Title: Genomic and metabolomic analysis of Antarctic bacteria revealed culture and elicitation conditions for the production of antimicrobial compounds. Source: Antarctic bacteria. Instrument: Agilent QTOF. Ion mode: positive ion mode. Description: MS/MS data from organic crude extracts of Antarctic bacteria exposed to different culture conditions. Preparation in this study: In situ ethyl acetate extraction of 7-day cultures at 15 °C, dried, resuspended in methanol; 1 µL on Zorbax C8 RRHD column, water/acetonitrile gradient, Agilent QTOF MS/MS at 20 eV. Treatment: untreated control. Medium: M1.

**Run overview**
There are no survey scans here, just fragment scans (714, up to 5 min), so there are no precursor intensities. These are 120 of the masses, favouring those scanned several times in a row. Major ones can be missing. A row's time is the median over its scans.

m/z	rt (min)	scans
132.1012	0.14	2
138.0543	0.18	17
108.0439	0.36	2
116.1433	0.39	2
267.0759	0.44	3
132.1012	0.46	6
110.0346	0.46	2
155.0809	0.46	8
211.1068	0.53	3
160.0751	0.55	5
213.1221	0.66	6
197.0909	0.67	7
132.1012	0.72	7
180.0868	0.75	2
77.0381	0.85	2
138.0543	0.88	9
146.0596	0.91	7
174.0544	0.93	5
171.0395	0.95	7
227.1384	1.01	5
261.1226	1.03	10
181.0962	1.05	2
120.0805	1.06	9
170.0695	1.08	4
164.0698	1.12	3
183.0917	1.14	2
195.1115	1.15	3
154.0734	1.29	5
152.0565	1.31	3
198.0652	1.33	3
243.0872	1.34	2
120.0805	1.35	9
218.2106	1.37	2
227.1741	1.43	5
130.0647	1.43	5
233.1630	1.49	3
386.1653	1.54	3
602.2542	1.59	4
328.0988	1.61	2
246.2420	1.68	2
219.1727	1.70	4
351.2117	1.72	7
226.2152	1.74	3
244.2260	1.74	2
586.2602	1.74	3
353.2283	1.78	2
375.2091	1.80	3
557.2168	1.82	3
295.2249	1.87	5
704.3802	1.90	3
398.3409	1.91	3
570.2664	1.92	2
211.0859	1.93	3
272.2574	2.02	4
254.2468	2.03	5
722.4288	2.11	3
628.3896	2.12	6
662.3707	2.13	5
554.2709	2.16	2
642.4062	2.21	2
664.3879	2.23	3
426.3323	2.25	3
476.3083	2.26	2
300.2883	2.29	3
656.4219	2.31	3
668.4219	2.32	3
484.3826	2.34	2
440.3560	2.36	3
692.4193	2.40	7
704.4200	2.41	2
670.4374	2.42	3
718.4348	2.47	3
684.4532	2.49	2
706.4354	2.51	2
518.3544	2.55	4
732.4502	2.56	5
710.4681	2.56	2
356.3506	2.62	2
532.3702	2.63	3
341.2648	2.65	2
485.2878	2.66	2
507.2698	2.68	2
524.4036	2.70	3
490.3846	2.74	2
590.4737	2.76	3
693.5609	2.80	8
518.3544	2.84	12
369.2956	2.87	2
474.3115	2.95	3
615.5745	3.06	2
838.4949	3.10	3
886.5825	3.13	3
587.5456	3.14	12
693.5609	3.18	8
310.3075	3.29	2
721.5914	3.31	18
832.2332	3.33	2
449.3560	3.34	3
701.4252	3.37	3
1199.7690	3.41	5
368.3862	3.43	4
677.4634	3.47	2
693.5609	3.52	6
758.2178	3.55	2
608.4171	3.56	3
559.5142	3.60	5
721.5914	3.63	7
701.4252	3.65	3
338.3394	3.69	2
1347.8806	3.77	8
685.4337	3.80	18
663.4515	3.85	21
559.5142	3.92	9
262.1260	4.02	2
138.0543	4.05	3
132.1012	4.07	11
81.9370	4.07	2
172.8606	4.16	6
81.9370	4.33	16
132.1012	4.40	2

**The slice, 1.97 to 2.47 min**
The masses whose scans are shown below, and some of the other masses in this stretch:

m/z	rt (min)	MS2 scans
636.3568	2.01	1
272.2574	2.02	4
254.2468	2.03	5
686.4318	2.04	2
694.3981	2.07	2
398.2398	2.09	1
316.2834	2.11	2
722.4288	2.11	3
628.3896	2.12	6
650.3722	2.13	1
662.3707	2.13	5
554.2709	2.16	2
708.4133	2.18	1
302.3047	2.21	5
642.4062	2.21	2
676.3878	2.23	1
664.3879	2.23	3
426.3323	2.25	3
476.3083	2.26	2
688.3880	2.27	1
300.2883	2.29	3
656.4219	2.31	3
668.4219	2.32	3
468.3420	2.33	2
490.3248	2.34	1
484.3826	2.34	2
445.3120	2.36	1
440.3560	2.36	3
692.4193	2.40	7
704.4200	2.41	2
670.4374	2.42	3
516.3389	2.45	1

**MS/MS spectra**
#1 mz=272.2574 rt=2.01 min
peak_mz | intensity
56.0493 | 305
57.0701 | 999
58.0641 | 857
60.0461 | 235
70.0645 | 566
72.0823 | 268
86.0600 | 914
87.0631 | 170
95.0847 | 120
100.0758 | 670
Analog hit: Lauryldiethanolamine | CCCCCCCCCCCCN(CCO)CCO | [M+H]+ | delta -2.0157 | -H2. 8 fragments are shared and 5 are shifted. That gives C16H33NO2 ([M+H]+). Treat the relationship as a lead only.
Annotated peaks: m/z 56.0493 C3H6N+; m/z 57.0701 C4H9+; m/z 58.0641 C3H8N+; m/z 70.0645 C4H8N+; m/z 86.0600 C4H8NO+; m/z 100.0758 C5H10NO+

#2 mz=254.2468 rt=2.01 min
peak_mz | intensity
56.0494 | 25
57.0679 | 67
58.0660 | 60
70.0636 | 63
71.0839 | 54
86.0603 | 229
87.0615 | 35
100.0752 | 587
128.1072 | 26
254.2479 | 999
Comes out with scan 1, and the two masses fit one molecule, C16H33NO2, as [M+H]+ there and [M+H-H2O]+ here. The ion is then C16H32NO+.
Annotated peaks: m/z 56.0494 C3H6N+; m/z 58.0660 C3H8N+; m/z 70.0636 C4H8N+; m/z 71.0839 C5H11+; m/z 86.0603 C4H8NO+; m/z 100.0752 C5H10NO+; m/z 128.1072 C7H14NO+; m/z 254.2479 C16H32NO+ precursor

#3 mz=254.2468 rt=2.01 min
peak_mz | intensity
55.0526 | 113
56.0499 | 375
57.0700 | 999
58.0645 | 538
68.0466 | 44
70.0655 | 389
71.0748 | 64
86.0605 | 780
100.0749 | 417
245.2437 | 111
Comes out with scan 1, and the two masses fit one molecule, C16H33NO2, as [M+H]+ there and [M+H-H2O]+ here. The ion is then C16H32NO+.
Annotated peaks: m/z 55.0526 C4H7+; m/z 56.0499 C3H6N+; m/z 57.0700 C4H9+; m/z 58.0645 C3H8N+; m/z 70.0655 C4H8N+; m/z 86.0605 C4H8NO+; m/z 100.0749 C5H10NO+

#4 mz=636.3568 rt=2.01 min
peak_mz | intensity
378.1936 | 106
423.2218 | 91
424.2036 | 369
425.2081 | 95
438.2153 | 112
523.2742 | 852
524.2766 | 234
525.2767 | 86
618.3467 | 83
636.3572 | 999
Likely formula C29H51N5O9 ([M+Na]+, ion C29H51N5NaO9+). This ion alone may not settle the call. (p = 0.75).
Annotated peaks: m/z 618.3467 C29H49N5NaO8+ (H2O lost); m/z 636.3572 C29H51N5NaO9+ precursor

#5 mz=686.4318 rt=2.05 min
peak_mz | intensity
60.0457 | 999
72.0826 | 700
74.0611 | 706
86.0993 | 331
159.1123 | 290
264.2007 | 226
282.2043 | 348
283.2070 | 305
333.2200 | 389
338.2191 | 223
Best ion formula, uncertain: C32H64NO14+. This ion alone may not settle the call. (p = 0.58).
Annotated peaks: m/z 282.2043 C16H28NO3+; m/z 283.2070 C20H27O+; m/z 333.2200 C24H29O+; m/z 338.2191 C15H32NO7+

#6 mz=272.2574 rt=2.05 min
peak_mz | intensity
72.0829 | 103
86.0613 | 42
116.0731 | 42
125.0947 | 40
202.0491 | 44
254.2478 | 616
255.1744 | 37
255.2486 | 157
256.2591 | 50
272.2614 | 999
Mass differences fit H2O to 254.2478. Candidate ion formulas, none certain: C16H34NO2+ 0.81. If right, neutral C16H33NO2, [M+H]+. If C16H34NO2+: assigned product ions: 254.2478 C16H32NO+, 125.0947 C8H13O+, 86.0613 C4H8NO+.

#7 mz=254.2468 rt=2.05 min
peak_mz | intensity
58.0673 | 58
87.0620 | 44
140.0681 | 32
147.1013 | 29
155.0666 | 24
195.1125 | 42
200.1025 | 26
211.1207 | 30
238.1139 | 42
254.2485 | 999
Comes out with scan 1, and the two masses fit one molecule, C16H33NO2, as [M+H]+ there and [M+H-H2O]+ here. So this ion is probably C16H32NO+.

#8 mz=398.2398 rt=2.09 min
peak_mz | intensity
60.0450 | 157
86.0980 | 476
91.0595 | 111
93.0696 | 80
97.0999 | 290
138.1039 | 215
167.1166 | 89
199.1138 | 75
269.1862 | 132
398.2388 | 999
Best ion formula, uncertain: C21H33N3NaO3+. This ion alone may not settle the call. (p = 0.69).
Annotated peaks: m/z 60.0450 C2H6NO+; m/z 93.0696 C7H9+; m/z 97.0999 C7H13+; m/z 398.2388 C21H33N3NaO3+ precursor

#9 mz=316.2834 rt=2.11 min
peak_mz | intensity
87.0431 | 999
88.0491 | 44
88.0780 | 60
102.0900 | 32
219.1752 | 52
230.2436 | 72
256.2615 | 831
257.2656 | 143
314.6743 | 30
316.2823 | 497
[M+H]+ of C18H37NO3; a weak lead is 2-[dodecyl(2-hydroxyethyl)amino]ethyl acetate, CCCCCCCCCCCCN(CCO)CCOC(C)=O or something close to it. (p = 0.57).
Annotated peaks: m/z 87.0431 C4H7O2+; m/z 256.2615 C16H34NO+ (C2H4O2 lost); m/z 316.2823 C18H38NO3+ precursor

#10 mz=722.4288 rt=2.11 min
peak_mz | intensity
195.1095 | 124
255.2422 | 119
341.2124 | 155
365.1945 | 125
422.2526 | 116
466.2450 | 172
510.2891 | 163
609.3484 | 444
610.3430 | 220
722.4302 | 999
Not annotated.

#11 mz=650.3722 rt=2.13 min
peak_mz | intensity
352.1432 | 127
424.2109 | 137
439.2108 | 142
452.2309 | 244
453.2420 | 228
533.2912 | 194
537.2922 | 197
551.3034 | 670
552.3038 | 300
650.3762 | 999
Likely formula C30H53N5O9 ([M+Na]+, ion C30H53N5NaO9+). A better scan would help confirm this. (p = 0.91).
Annotated peaks: m/z 439.2108 C18H32N4NaO7+; m/z 453.2420 C22H38NaO8+; m/z 650.3762 C30H53N5NaO9+ precursor

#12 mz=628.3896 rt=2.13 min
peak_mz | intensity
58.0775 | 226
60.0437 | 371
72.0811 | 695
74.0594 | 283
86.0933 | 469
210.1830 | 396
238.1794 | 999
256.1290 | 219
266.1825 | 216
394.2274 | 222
Elutes with scan 11, and together they fit one molecule, C30H53N5O9, as [M+Na]+ there and [M+H]+ here. So this ion is probably C30H54N5O9+.
Ranked candidates for C30H53N5O9 [M+H]+: Stephensiolide C, CCCCCCCCCC(=O)NC1C(=O)NC(CO)C(=O)NC(CO)C(=O)NC(C(C)C)C(=O)NC(C(C)C)C(=O)OC1C 0.24; not listed 0.76
Annotated peaks: m/z 60.0437 C2H6NO+; m/z 72.0811 C4H10N+; m/z 74.0594 C3H8NO+; m/z 238.1794 C14H24NO2+; m/z 256.1290 C11H18N3O4+; m/z 266.1825 C9H24N5O4+; m/z 394.2274 C15H32N5O7+

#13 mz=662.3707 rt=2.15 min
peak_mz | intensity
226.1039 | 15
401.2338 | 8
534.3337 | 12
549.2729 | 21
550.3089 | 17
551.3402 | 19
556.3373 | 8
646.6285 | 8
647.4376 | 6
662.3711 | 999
Best ion formula, uncertain: C31H53N5NaO9+. This ion alone may not settle the call. (p = 0.54).
Annotated peaks: m/z 549.2729 C26H42N2NaO9+; m/z 662.3711 C31H53N5NaO9+ precursor

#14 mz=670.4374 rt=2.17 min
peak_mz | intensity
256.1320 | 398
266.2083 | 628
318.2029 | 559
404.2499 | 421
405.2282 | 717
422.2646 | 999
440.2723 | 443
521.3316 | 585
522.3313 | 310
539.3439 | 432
Likely formula C33H59N5O9 ([M+H]+, ion C33H60N5O9+). (p = 0.95). Likely class: Peptidomimetics.
Ranked candidates for C33H59N5O9 [M+H]+: Stephensiolide I, CCCCCCCCCCCC(=O)NC1C(=O)NC(CO)C(=O)NC(CO)C(=O)NC(C(C)C)C(=O)NC(C(C)CC)C(=O)OC1C 0.31; not listed 0.69
Annotated peaks: m/z 256.1320 C16H18NO2+; m/z 405.2282 C23H33O6+; m/z 422.2646 C22H36N3O5+

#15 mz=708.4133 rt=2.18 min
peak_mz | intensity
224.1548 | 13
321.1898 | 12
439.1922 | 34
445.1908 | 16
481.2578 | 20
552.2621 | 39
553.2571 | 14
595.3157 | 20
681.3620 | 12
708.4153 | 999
Best ion formula, uncertain: C32H63NNaO14+. This ion alone may not settle the call. (p = 0.62).
Annotated peaks: m/z 321.1898 C15H29O7+; m/z 445.1908 C17H33O13+; m/z 552.2621 C22H43NNaO13+; m/z 708.4153 C32H63NNaO14+ precursor

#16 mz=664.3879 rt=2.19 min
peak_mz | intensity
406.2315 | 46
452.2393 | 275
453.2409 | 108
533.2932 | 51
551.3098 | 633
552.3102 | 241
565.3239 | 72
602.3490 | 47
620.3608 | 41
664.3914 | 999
Likely formula C31H55N5O9 ([M+Na]+, ion C31H55N5NaO9+). This ion alone may not settle the call. (p = 0.93)

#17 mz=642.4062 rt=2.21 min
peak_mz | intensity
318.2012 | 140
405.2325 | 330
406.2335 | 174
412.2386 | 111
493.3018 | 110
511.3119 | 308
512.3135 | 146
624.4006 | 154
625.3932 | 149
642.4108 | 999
Comes out with scan 16, and the two masses fit one molecule, C31H55N5O9, as [M+Na]+ there and [M+H]+ here. So this ion is probably C31H56N5O9+.
Ranked candidates for C31H55N5O9 [M+H]+: Stephensiolide D, CCCCCCCCCC(=O)NC1C(=O)NC(CO)C(=O)NC(CO)C(=O)NC(C(C)C)C(=O)NC(C(C)CC)C(=O)OC1C 0.49; not listed 0.51
Annotated peaks: m/z 318.2012 C14H28N3O5+; m/z 405.2325 C17H33N4O7+; m/z 406.2335 C21H32N3O5+; m/z 624.4006 C31H54N5O8+ (H2O lost); m/z 642.4108 C31H56N5O9+ precursor

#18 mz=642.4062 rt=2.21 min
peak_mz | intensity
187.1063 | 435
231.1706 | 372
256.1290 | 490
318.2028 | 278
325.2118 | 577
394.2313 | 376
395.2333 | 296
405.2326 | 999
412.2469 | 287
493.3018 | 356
Elutes with scan 16, and the two masses fit one molecule, C31H55N5O9, as [M+Na]+ there and [M+H]+ here. So this ion is probably C31H56N5O9+.
Ranked candidates for C31H55N5O9 [M+H]+: Stephensiolide D, CCCCCCCCCC(=O)NC1C(=O)NC(CO)C(=O)NC(CO)C(=O)NC(C(C)C)C(=O)NC(C(C)CC)C(=O)OC1C 0.15; not listed 0.85
Annotated peaks: m/z 187.1063 C8H15N2O3+; m/z 231.1706 C11H23N2O3+; m/z 256.1290 C11H18N3O4+; m/z 405.2326 C17H33N4O7+; m/z 412.2469 C20H34N3O6+

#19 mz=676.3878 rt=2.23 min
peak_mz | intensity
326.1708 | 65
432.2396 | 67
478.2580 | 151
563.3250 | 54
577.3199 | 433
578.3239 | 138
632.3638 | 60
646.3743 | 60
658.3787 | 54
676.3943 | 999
Best ion formula, uncertain: C32H55N5NaO9+. This ion alone may not settle the call. (p = 0.71).
Annotated peaks: m/z 646.3743 C31H53N5NaO8+ (CH2O lost); m/z 658.3787 C32H53N5NaO8+ (H2O lost); m/z 676.3943 C32H55N5NaO9+ precursor

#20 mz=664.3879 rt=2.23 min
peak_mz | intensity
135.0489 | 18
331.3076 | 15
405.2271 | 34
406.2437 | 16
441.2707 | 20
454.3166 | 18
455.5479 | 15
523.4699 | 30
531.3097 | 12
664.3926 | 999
Likely formula C31H55N5O9 ([M+Na]+, ion C31H55N5NaO9+). This ion alone may not settle the call. (p = 0.93)

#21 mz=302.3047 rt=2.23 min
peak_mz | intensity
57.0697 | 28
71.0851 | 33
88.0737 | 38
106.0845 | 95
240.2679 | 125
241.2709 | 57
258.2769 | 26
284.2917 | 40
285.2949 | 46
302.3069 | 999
Likely formula C18H39NO2 ([M+H]+, ion C18H40NO2+). (p = 0.97).
Ranked candidates: 2,2'-(Tetradecylimino)diethanol, CCCCCCCCCCCCCCN(CCO)CCO as [M+H]+ 0.21; stearic acid, CCCCCCCCCCCCCCCCCC(=O)O as [M+NH4]+ 0.21; not listed 0.58
Annotated peaks: m/z 57.0697 C4H9+; m/z 71.0851 C5H11+; m/z 106.0845 C4H12NO2+; m/z 240.2679 C16H34N+ (C2H6O2 lost); m/z 258.2769 C16H36NO+ (C2H4O lost); m/z 284.2917 C18H38NO+ (H2O lost); m/z 302.3069 C18H40NO2+ precursor

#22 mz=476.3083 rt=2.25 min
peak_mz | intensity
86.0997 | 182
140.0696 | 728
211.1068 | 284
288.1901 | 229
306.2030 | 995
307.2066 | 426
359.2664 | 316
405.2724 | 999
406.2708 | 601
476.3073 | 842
Likely formula C24H43N3O5 ([M+Na]+, ion C24H43N3NaO5+). A better scan would help confirm this. (p = 0.71).
Annotated peaks: m/z 140.0696 C7H10NO2+; m/z 406.2708 C22H36N3O4+; m/z 476.3073 C24H43N3NaO5+ precursor

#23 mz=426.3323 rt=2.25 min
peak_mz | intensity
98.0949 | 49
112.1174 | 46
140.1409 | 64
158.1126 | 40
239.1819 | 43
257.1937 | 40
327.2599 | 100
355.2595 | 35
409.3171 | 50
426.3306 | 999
Best ion formula, uncertain: C23H44N3O4+. Possibly formed in the source. (p = 0.73).
Annotated peaks: m/z 98.0949 C6H12N+; m/z 327.2599 C18H35N2O3+ (C5H9NO lost); m/z 355.2595 C19H35N2O4+ (C4H9N lost); m/z 426.3306 C23H44N3O4+ precursor

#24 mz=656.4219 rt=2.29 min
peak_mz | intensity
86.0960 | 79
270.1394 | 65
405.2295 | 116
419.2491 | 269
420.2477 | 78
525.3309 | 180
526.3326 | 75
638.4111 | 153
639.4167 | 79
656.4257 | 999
Likely formula C32H57N5O9 ([M+H]+, ion C32H58N5O9+). (p = 0.91).
Annotated peaks: m/z 86.0960 C5H12N+; m/z 270.1394 C7H20N5O6+; m/z 638.4111 C32H56N5O8+ (H2O lost); m/z 656.4257 C32H58N5O9+ precursor

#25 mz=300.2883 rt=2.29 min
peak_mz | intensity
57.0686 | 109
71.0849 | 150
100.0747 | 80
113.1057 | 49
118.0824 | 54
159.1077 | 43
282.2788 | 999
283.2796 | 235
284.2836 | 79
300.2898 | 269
A weak lead: SPB 18:1;O2, C18H37NO2, [M+H]+. (p = 0.56).
Annotated peaks: m/z 57.0686 C4H9+; m/z 71.0849 C5H11+; m/z 100.0747 C5H10NO+; m/z 282.2788 C18H36NO+ (H2O lost); m/z 300.2898 C18H38NO2+ precursor

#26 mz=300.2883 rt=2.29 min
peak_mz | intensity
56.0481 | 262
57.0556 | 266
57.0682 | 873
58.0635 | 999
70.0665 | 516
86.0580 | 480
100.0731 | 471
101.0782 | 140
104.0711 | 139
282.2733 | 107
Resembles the [M+H]+ spectrum of 2,2'-(Tetradecylimino)diethanol (CCCCCCCCCCCCCCN(CCO)CCO, m/z 302.3054); the precursor differs by -H2. (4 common, 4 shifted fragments) So [M+H]+ of C18H37NO2. The formula is firmer than the structure.
Annotated peaks: m/z 56.0481 C3H6N+; m/z 57.0682 C4H9+; m/z 58.0635 C3H8N+; m/z 70.0665 C4H8N+; m/z 104.0711 C4H10NO2+

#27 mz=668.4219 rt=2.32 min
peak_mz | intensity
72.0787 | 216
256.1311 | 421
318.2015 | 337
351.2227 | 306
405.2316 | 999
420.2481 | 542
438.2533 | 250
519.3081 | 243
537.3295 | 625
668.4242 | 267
Likely formula C33H57N5O9 ([M+H]+, ion C33H58N5O9+). (p = 0.74). Likely class: Peptidomimetics.
Ranked candidates for C33H57N5O9 [M+H]+: Stephensiolide F, CCCCCCC=CCCCC(=O)NC1C(=O)NC(CO)C(=O)NC(CO)C(=O)NC(C(C)C)C(=O)NC(C(C)CC)C(=O)OC1C 0.39; not listed 0.61
Annotated peaks: m/z 256.1311 C16H18NO2+; m/z 318.2015 C14H28N3O5+; m/z 351.2227 C14H31N4O6+; m/z 405.2316 C17H33N4O7+; m/z 438.2533 C17H36N5O8+; m/z 519.3081 C28H43N2O7+; m/z 668.4242 C33H58N5O9+ precursor

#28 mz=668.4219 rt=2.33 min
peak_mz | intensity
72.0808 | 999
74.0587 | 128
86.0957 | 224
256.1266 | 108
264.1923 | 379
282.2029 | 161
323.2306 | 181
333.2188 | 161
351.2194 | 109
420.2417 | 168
Best ion formula, uncertain: C33H58N5O9+. A better scan would help confirm this. (p = 0.79).
Ranked candidates for C33H57N5O9 [M+H]+: Stephensiolide F, CCCCCCC=CCCCC(=O)NC1C(=O)NC(CO)C(=O)NC(CO)C(=O)NC(C(C)C)C(=O)NC(C(C)CC)C(=O)OC1C 0.28; not listed 0.72
Annotated peaks: m/z 72.0808 C4H10N+; m/z 86.0957 C5H12N+; m/z 420.2417 C17H34N5O7+

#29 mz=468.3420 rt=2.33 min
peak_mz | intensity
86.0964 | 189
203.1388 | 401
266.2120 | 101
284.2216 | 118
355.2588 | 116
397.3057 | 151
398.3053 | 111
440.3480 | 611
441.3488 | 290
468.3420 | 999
Likely formula C25H45N3O5 ([M+H]+, ion C25H46N3O5+). (p = 0.99). Likely class: Peptidomimetics.
Ranked candidates for C25H45N3O5 [M+H]+: CCCCCCCC1CC(=O)NC(CC(C)C)C(=O)NC(CC(C)C)C(=O)NC(C)C(=O)O1 (in silico) 0.08; CCCCCCCC1CC(=O)NC(CC(C)C)C(=O)NC(C)C(=O)NC(CC(C)C)C(=O)O1 (in silico) 0.04; not listed 0.88
Annotated peaks: m/z 86.0964 C5H12N+; m/z 203.1388 C9H19N2O3+; m/z 266.2120 C16H28NO2+; m/z 284.2216 C16H30NO3+; m/z 397.3057 C22H41N2O4+ (C3H5NO lost); m/z 440.3480 C24H46N3O4+ (CO lost); m/z 468.3420 C25H46N3O5+ precursor

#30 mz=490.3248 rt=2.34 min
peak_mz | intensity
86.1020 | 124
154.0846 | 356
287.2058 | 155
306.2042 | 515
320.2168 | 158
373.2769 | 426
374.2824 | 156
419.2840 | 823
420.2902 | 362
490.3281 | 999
Elutes with scan 29, and the two masses fit one molecule, C25H45N3O5, as [M+H]+ there and [M+Na]+ here. So this ion is probably C25H45N3NaO5+.
Annotated peaks: m/z 287.2058 C16H28N2NaO+; m/z 419.2840 C22H40N2NaO4+ (C3H5NO lost); m/z 490.3281 C25H45N3NaO5+ precursor

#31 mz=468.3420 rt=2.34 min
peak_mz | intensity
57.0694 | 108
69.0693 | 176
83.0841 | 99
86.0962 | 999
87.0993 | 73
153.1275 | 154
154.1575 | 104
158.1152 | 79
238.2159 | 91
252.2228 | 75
Ion formula C25H46N3O5+; adduct and structure open. A better scan would help confirm this. (p = 0.93).
Annotated peaks: m/z 57.0694 C4H9+; m/z 69.0693 C5H9+; m/z 83.0841 C6H11+; m/z 86.0962 C5H12N+; m/z 153.1275 C10H17O+; m/z 154.1575 C10H20N+; m/z 238.2159 C15H28NO+

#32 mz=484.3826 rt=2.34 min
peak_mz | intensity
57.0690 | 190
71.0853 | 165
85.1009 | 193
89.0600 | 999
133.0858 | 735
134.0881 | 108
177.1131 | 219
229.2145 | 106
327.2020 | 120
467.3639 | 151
[M+NH4]+ of C24H50O8; a weak lead is CCCCCCCCCCOCCOCCOCCOCCOCCOCCOCCO or something close to it. (p = 0.66). Likely class: Organooxygen compounds.
Annotated peaks: m/z 57.0690 C4H9+; m/z 71.0853 C5H11+; m/z 85.1009 C6H13+; m/z 89.0600 C4H9O2+; m/z 133.0858 C6H13O3+; m/z 177.1131 C8H17O4+; m/z 229.2145 C14H29O2+; m/z 327.2020 C14H31O8+

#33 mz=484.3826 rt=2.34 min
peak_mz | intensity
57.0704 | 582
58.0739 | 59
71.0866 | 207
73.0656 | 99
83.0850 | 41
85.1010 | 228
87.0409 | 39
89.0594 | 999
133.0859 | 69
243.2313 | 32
[M+NH4]+ of C24H50O8; a weak lead is CCCCCCCCCCOCCOCCOCCOCCOCCOCCOCCO or something close to it. (p = 0.67). Likely class: Organooxygen compounds.
Annotated peaks: m/z 57.0704 C4H9+; m/z 71.0866 C5H11+; m/z 73.0656 C4H9O+; m/z 83.0850 C6H11+; m/z 85.1010 C6H13+; m/z 89.0594 C4H9O2+; m/z 133.0859 C6H13O3+

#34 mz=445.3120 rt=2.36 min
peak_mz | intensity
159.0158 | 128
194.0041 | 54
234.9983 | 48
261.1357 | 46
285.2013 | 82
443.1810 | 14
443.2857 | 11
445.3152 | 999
Ion formula C22H46NaO7+; adduct and structure open. This ion alone may not settle the call.

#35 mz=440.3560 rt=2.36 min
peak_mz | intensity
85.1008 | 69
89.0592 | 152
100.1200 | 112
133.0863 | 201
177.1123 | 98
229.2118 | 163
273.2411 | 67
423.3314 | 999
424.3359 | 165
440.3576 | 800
[M+NH4]+ of C22H46O7; a weak lead is CCCCCCCCCCOCCOCCOCCOCCOCCOCCO or something close to it. (p = 0.56). Likely class: Organooxygen compounds.
Annotated peaks: m/z 85.1008 C6H13+; m/z 89.0592 C4H9O2+; m/z 133.0863 C6H13O3+; m/z 177.1123 C8H17O4+; m/z 423.3314 C22H47O7+ (NH3 lost); m/z 440.3576 C22H50NO7+ precursor

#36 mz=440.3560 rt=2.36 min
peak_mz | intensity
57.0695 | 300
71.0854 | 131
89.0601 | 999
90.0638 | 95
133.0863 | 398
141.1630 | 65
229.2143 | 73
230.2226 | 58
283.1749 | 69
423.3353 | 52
[M+NH4]+ of C22H46O7; a weak lead is CCCCCCCCCCOCCOCCOCCOCCOCCOCCO or something close to it. (p = 0.60). Likely class: Organooxygen compounds.
Annotated peaks: m/z 57.0695 C4H9+; m/z 71.0854 C5H11+; m/z 89.0601 C4H9O2+; m/z 133.0863 C6H13O3+; m/z 141.1630 C10H21+; m/z 229.2143 C14H29O2+; m/z 283.1749 C12H27O7+

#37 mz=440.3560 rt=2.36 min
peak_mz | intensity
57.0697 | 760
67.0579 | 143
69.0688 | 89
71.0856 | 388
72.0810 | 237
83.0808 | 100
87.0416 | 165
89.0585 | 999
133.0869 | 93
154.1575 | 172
Ion formula C22H50NO7+; adduct and structure open. (p = 0.98). Likely class: Organooxygen compounds.
Annotated peaks: m/z 57.0697 C4H9+; m/z 69.0688 C5H9+; m/z 71.0856 C5H11+; m/z 89.0585 C4H9O2+; m/z 133.0869 C6H13O3+; m/z 154.1575 C10H20N+

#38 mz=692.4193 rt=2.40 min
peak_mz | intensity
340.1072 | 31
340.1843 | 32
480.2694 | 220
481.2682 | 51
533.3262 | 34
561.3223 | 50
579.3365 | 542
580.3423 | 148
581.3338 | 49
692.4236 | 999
This mass peaks at the same time as that of scan 14, and the two masses fit one molecule, C33H59N5O9, as [M+H]+ there and [M+Na]+ here. The ion is then C33H59N5NaO9+.
Ranked candidates for C33H59N5O9 [M+Na]+: Stephensiolide I, CCCCCCCCCCCC(=O)NC1C(=O)NC(CO)C(=O)NC(CO)C(=O)NC(C(C)C)C(=O)NC(C(C)CC)C(=O)OC1C 0.41; not listed 0.59
Annotated peaks: m/z 481.2682 C23H37N4O7+; m/z 692.4236 C33H59N5NaO9+ precursor

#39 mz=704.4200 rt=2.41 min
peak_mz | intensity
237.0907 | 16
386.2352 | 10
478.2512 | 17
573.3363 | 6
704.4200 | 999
Best ion formula, uncertain: C34H59N5NaO9+. This ion alone may not settle the call. (p = 0.78).
Annotated peaks: m/z 237.0907 C16H13O2+; m/z 704.4200 C34H59N5NaO9+ precursor

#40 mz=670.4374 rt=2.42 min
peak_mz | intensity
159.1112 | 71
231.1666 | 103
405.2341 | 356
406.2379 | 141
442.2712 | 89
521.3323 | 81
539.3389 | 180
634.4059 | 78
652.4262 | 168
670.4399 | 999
Likely formula C33H59N5O9 ([M+H]+, ion C33H60N5O9+). (p = 0.93). Likely class: Peptidomimetics.
Ranked candidates for C33H59N5O9 [M+H]+: Stephensiolide I, CCCCCCCCCCCC(=O)NC1C(=O)NC(CO)C(=O)NC(CO)C(=O)NC(C(C)C)C(=O)NC(C(C)CC)C(=O)OC1C 0.30; not listed 0.70
Annotated peaks: m/z 442.2712 C18H40N3O9+; m/z 539.3389 C27H47N4O7+; m/z 652.4262 C33H58N5O8+ (H2O lost); m/z 670.4399 C33H60N5O9+ precursor

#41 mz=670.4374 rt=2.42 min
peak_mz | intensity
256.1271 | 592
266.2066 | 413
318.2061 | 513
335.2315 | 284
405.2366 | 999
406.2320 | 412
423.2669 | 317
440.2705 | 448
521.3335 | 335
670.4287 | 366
Likely formula C33H59N5O9 ([M+H]+, ion C33H60N5O9+). (p = 0.74).
Ranked candidates for C33H59N5O9 [M+H]+: Stephensiolide I, CCCCCCCCCCCC(=O)NC1C(=O)NC(CO)C(=O)NC(CO)C(=O)NC(C(C)C)C(=O)NC(C(C)CC)C(=O)OC1C 0.39; not listed 0.61
Annotated peaks: m/z 256.1271 C11H18N3O4+; m/z 266.2066 C11H28N3O4+; m/z 318.2061 C19H28NO3+; m/z 335.2315 C19H31N2O3+; m/z 423.2669 C19H39N2O8+; m/z 670.4287 C33H60N5O9+ precursor

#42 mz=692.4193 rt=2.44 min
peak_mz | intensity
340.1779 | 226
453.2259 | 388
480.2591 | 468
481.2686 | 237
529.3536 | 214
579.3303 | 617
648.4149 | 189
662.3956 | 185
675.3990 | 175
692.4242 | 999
This mass peaks at the same time as that of scan 14, and together they fit one molecule, C33H59N5O9, as [M+H]+ there and [M+Na]+ here. The ion is then C33H59N5NaO9+.
Ranked candidates for C33H59N5O9 [M+Na]+: Stephensiolide I, CCCCCCCCCCCC(=O)NC1C(=O)NC(CO)C(=O)NC(CO)C(=O)NC(C(C)C)C(=O)NC(C(C)CC)C(=O)OC1C 0.37; not listed 0.63

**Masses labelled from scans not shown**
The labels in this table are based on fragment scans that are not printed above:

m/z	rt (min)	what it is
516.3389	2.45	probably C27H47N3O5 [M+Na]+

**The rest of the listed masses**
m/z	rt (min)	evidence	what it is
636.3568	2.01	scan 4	probably C29H51N5O9 [M+Na]+
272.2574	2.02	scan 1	probably C16H33NO2 [M+H]+
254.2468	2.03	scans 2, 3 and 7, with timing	probably [M+H-H2O]+ of the molecule that gives 272.2574 (C16H33NO2)
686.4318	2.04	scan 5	tentatively C32H64NO14+
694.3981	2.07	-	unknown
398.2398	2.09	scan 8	tentatively C21H33N3NaO3+
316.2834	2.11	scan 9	tentatively 2-[dodecyl(2-hydroxyethyl)amino]ethyl acetate or an isomer, C18H37NO3 [M+H]+, usually a lab contaminant
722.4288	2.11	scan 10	unknown
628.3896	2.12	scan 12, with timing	probably [M+H]+ of the molecule that gives 650.3722 (C30H53N5O9)
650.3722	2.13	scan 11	probably C30H53N5O9 [M+Na]+
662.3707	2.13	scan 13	tentatively C31H53N5NaO9+
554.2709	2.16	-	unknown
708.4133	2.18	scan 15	tentatively C32H63NNaO14+
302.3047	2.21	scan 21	probably C18H39NO2 [M+H]+
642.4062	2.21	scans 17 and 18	probably C31H55N5O9 [M+H]+
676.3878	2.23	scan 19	tentatively C32H55N5NaO9+
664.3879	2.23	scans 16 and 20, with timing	probably [M+Na]+ of the molecule that gives 642.4062 (C31H55N5O9)
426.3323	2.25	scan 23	tentatively C23H44N3O4+
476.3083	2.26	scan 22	probably C24H43N3O5 [M+Na]+
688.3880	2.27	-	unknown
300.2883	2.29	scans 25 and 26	tentatively SPB 18:1;O2, C18H37NO2 [M+H]+
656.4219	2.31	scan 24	probably C32H57N5O9 [M+H]+
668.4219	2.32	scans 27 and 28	probably C33H57N5O9 [M+H]+
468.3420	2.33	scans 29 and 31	probably C25H45N3O5 [M+H]+
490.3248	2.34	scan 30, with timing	probably [M+Na]+ of the molecule that gives 468.3420 (C25H45N3O5)
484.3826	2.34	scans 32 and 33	tentatively CCCCCCCCCCOCCOCCOCCOCCOCCOCCOCCO or an isomer, C24H50O8 [M+NH4]+, usually a lab contaminant
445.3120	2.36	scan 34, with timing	probably [M+Na]+ of the molecule that gives 440.3560 (tentatively CCCCCCCCCCOCCOCCOCCOCCOCCOCCO or an isomer), usually a lab contaminant
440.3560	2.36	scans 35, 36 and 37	tentatively CCCCCCCCCCOCCOCCOCCOCCOCCOCCO or an isomer, C22H46O7 [M+NH4]+, usually a lab contaminant
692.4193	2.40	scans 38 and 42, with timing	probably [M+Na]+ of the molecule that gives 670.4374 (C33H59N5O9)
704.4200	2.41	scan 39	tentatively C34H59N5NaO9+
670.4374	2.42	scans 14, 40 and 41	probably C33H59N5O9 [M+H]+

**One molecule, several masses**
- At 2.02 min, 2 masses probably come from one molecule, C16H33NO2: 272.2574 [M+H]+ and 254.2468 [M+H-H2O]+.
- At 2.13 min, 2 masses probably come from one molecule, C30H53N5O9: 650.3722 [M+Na]+ and 628.3896 [M+H]+.
- At 2.21 min, 2 masses probably come from one molecule, C31H55N5O9: 642.4062 [M+H]+ and 664.3879 [M+Na]+.
- At 2.33 min, 2 masses probably come from one molecule, C25H45N3O5: 468.3420 [M+H]+ and 490.3248 [M+Na]+.
- At 2.36 min, 2 masses probably come from one molecule, tentatively CCCCCCCCCCOCCOCCOCCOCCOCCOCCO or an isomer (C22H46O7), usually a lab contaminant: 440.3560 [M+NH4]+ and 445.3120 [M+Na]+.
- At 2.42 min, 2 masses probably come from one molecule, C33H59N5O9: 670.4374 [M+H]+ and 692.4193 [M+Na]+.